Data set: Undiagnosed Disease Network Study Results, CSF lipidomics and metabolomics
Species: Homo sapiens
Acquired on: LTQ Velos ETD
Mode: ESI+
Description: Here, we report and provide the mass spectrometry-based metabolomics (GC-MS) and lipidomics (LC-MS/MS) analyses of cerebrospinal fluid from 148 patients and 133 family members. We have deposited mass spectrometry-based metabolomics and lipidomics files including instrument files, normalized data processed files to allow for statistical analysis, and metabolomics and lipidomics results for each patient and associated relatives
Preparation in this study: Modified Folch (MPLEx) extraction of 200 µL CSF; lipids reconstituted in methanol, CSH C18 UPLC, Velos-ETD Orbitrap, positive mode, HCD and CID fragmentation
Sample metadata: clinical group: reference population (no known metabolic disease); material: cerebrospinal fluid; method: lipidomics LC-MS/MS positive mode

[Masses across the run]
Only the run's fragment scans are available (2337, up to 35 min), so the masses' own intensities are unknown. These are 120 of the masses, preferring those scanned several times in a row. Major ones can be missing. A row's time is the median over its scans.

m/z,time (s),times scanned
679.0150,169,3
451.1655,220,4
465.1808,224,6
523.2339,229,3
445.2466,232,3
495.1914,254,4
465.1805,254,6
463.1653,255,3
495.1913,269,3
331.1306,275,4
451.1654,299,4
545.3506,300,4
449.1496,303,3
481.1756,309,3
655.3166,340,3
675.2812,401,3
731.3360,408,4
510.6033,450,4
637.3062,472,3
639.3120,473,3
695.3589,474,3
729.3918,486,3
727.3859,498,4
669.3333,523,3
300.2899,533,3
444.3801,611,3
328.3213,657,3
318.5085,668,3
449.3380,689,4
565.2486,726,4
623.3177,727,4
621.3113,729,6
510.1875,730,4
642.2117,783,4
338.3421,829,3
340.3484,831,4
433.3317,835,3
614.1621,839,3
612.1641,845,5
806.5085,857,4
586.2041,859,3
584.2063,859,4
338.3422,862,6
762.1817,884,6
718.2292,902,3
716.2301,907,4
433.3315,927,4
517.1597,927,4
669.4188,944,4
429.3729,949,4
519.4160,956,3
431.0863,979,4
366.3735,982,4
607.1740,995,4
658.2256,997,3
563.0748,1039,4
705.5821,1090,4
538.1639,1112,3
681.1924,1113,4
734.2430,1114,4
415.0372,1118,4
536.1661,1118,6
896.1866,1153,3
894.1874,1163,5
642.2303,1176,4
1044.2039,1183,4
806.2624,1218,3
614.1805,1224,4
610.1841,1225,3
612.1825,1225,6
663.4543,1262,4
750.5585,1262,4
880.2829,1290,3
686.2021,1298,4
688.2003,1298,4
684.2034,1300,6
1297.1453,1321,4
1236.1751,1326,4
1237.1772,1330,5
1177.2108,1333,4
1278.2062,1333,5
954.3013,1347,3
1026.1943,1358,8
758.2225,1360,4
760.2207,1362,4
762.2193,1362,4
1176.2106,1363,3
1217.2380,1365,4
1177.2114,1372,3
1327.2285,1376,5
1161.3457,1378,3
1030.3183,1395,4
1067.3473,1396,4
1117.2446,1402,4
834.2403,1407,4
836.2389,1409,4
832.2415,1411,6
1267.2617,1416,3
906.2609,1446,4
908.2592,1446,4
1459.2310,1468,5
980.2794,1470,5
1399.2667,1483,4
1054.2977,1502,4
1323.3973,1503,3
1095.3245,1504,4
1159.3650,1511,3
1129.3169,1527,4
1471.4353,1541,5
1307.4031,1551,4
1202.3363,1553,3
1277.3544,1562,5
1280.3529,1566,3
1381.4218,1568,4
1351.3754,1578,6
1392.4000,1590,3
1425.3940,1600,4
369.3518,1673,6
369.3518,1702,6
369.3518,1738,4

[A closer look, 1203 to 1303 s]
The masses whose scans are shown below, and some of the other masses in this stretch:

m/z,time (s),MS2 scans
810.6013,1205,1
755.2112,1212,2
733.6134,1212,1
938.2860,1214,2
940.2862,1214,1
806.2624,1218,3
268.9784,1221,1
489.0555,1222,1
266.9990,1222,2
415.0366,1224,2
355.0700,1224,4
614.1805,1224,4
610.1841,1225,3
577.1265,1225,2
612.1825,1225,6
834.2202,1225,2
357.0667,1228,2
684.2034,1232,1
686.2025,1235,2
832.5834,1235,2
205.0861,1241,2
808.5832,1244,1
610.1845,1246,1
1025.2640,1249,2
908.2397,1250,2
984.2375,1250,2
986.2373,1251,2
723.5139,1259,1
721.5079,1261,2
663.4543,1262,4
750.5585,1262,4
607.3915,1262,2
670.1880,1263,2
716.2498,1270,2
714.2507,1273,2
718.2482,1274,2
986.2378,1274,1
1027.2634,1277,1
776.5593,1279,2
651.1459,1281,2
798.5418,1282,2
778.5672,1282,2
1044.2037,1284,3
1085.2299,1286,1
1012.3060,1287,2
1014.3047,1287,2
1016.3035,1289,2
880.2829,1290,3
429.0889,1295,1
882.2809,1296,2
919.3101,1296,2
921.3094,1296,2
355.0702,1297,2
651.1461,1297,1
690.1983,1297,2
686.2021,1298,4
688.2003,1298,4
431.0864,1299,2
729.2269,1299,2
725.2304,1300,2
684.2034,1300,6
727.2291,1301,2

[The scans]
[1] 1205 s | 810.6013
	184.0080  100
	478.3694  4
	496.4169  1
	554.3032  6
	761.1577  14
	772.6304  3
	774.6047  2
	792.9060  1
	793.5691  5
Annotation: A weak lead: PC 38:4, C46H85NO8P, [M]+.

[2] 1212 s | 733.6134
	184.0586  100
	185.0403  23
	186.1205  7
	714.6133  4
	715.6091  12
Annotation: Best ion formula, uncertain: C42H86O7P+. This scan alone may not settle the call.

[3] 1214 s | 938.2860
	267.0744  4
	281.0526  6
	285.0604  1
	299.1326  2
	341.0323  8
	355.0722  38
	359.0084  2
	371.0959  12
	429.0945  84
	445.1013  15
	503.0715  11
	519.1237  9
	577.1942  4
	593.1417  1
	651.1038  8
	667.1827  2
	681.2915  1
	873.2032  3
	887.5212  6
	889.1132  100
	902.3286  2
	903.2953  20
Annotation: Reads as siloxane background ion. This scan alone may not settle the call.

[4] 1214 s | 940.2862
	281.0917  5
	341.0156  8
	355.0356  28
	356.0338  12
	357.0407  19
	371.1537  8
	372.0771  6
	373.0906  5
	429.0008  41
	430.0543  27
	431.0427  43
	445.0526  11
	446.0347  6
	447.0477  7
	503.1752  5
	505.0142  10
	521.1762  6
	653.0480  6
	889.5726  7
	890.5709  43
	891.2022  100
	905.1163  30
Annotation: Reads as siloxane background ion. This scan alone may not settle the call.

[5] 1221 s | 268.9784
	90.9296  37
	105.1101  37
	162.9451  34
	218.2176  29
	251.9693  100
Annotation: Reads as inorganic or metal-containing ion.

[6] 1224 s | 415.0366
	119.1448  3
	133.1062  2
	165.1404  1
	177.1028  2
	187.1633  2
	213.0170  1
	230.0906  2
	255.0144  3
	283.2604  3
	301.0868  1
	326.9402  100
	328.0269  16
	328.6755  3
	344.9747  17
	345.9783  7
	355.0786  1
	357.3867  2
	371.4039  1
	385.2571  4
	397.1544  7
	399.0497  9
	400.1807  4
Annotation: Reads as inorganic or metal-containing ion. This scan alone may not settle the call.

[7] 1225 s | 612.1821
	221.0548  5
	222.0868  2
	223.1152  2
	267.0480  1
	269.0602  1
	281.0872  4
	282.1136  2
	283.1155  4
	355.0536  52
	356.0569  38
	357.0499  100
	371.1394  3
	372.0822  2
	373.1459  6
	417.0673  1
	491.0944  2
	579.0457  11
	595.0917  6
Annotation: Reads as siloxane background ion. This scan alone may not settle the call.

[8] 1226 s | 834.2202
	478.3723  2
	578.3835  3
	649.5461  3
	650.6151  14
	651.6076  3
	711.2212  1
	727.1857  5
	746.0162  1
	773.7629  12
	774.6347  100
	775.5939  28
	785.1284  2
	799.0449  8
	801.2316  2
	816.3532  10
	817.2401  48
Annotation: Reads as siloxane background ion. This scan alone may not settle the call.

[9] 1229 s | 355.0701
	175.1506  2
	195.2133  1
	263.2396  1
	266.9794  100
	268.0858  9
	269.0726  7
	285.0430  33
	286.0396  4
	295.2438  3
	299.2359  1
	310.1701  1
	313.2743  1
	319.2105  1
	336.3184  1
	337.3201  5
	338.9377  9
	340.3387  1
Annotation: Reads as siloxane background ion. This scan alone may not settle the call.

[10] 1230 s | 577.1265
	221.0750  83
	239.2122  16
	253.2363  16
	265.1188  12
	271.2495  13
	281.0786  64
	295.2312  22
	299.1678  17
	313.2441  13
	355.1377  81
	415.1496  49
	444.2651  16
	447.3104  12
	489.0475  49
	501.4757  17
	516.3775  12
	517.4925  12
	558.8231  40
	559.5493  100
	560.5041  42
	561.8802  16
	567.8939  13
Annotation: Reads as siloxane background ion. This scan alone may not settle the call.

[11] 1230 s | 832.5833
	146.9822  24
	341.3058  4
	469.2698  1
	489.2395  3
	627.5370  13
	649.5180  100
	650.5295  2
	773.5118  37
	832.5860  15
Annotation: A weak lead: PC 38:4, C46H84NO8P, [M+Na]+.
Peak formulas, by exact mass:
- 146.9822 C2H5NaO4P+
- 627.5370 C41H71O4+
- 773.5118 C43H75NaO8P+
- 832.5860 C46H84NNaO8P+ (precursor)

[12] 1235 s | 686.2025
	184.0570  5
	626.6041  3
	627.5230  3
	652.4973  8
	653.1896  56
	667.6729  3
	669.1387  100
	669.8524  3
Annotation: Reads as siloxane background ion. This scan alone may not settle the call.

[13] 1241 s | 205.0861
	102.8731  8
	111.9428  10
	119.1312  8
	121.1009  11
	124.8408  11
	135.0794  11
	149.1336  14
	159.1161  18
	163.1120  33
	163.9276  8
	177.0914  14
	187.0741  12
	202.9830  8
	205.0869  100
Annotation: Best ion formula, uncertain: C12H13O3+. This scan alone may not settle the call.

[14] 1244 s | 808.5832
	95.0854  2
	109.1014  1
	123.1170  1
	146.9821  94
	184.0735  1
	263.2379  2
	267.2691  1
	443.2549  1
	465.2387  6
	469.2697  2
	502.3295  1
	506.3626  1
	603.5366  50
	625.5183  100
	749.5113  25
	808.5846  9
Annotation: Best ion formula, uncertain: C44H84NNaO8P+. Class: Glycerophospholipids.
Peak formulas, by exact mass:
- 146.9821 C2H5NaO4P+
- 465.2387 C23H39NaO6P+
- 603.5366 C39H71O4+
- 749.5113 C41H75NaO8P+
- 808.5846 C44H84NNaO8P+ (precursor)

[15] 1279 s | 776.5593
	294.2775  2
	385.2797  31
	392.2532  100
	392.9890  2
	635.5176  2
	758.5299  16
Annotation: Best ion formula, uncertain: C45H79NO7P+. This scan alone may not settle the call.

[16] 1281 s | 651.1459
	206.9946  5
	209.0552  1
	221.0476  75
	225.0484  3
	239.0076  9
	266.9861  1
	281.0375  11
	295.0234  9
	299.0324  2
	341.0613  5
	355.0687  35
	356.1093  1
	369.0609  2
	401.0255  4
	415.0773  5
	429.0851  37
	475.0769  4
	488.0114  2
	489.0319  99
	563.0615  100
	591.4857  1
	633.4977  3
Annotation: Reads as siloxane background ion. This scan alone may not settle the call.

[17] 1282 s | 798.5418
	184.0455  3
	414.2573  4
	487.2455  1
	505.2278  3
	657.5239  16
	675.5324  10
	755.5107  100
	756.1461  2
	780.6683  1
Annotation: Composition C45H78NNaO7P+; not identified further. This scan alone may not settle the call. Much of the strong signal is not assigned to this ion.

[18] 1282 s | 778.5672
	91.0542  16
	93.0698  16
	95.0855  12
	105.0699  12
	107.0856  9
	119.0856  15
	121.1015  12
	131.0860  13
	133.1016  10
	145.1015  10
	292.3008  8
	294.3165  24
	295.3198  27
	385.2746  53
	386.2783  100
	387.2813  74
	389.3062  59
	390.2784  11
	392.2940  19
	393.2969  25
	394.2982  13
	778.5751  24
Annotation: Best ion formula, uncertain: C45H79NO7P+. The selected precursor is its M+2 isotope peak.

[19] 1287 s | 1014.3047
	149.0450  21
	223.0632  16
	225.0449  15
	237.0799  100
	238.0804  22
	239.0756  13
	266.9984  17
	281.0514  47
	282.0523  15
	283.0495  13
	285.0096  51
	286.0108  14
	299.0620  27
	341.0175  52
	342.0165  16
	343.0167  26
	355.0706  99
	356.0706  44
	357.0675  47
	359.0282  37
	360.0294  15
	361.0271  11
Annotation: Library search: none. Formula: undetermined. Low-mass fragments fit 149.0450 C5H9O5+.

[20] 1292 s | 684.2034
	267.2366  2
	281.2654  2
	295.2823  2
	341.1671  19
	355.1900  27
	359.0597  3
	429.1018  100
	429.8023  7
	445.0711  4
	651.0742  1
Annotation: Reads as siloxane background ion. This scan alone may not settle the call.

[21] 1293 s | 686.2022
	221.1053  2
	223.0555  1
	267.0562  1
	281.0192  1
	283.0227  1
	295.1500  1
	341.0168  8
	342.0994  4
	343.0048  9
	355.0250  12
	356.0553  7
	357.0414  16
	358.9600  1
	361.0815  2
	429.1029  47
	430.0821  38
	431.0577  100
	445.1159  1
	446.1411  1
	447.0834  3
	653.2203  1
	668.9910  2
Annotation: Reads as siloxane background ion. This scan alone may not settle the call.

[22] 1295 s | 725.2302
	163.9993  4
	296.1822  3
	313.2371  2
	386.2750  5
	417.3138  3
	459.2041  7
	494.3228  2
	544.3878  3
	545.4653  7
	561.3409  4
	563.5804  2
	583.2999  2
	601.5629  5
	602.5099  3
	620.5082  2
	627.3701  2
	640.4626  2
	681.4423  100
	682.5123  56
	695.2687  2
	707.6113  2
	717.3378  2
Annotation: Best ion formula, uncertain: C33H41O18+. This scan alone may not settle the call. Much of the strong signal is not assigned to this ion.

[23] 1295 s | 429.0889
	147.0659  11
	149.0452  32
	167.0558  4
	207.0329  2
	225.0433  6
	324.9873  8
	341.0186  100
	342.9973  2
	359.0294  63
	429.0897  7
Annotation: Reads as siloxane background ion.

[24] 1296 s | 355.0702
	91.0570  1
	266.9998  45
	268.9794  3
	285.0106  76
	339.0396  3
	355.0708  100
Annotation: Reads as siloxane background ion.

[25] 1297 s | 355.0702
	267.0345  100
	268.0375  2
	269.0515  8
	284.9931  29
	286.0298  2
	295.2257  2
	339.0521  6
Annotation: Reads as siloxane background ion. This scan alone may not settle the call.

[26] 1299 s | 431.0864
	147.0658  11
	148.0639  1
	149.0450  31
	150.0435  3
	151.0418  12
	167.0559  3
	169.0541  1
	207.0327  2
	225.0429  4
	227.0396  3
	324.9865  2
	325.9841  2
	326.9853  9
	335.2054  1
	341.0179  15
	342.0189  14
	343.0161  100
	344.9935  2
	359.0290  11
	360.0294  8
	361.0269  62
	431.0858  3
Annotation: Reads as metal adduct ion.

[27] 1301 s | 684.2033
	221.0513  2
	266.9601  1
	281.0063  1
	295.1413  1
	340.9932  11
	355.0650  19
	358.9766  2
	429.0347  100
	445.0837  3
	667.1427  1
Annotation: Reads as siloxane background ion. This scan alone may not settle the call.

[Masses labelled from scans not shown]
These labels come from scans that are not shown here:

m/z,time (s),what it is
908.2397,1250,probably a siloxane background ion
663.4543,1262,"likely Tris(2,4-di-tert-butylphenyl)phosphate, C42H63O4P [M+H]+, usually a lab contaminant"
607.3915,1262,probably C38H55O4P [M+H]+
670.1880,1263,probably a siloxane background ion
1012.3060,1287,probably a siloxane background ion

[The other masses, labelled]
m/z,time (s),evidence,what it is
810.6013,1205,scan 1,"tentatively PC 38:4, C46H85NO8P [M]+"
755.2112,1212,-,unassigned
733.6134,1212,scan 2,tentatively C42H86O7P+
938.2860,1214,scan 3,probably a siloxane background ion
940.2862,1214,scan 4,probably a siloxane background ion
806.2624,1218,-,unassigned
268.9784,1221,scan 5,probably an inorganic or metal-containing ion
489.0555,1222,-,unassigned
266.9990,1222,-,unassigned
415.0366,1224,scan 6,probably an inorganic or metal-containing ion
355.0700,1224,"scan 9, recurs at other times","probably a siloxane background ion (perhaps background, or a peak's tail)"
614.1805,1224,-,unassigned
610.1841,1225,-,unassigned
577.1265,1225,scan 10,probably a siloxane background ion
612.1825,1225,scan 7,probably a siloxane background ion
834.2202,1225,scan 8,probably a siloxane background ion
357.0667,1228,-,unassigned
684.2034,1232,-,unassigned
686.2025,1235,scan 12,probably a siloxane background ion
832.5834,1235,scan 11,"tentatively PC 38:4, C46H84NO8P [M+Na]+"
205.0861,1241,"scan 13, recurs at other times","tentatively C12H13O3+ (perhaps background, or a peak's tail)"
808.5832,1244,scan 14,tentatively C44H84NNaO8P+
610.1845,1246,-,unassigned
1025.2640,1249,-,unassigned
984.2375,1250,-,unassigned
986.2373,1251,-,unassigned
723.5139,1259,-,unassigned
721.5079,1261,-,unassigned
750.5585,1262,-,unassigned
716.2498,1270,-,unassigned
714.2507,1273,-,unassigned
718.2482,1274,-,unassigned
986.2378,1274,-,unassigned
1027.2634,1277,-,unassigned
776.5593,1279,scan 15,tentatively C45H79NO7P+
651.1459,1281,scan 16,probably a siloxane background ion
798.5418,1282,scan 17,probably C45H78NNaO7P+ (the spectrum may be mixed)
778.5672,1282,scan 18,perhaps an isotope peak of C45H79NO7P+
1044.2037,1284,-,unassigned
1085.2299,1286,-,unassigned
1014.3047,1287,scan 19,unassigned
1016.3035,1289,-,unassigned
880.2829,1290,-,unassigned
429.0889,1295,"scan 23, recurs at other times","probably a siloxane background ion (perhaps background, or a peak's tail)"
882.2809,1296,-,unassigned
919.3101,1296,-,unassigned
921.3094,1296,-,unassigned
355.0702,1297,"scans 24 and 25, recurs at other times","probably a siloxane background ion (perhaps background, or a peak's tail)"
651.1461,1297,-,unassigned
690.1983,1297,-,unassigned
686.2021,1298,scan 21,probably a siloxane background ion
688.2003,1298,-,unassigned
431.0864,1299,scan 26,probably a metal adduct ion
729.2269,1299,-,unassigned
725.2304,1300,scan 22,tentatively C33H41O18+ (the spectrum may be mixed)
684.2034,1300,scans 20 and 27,probably a siloxane background ion
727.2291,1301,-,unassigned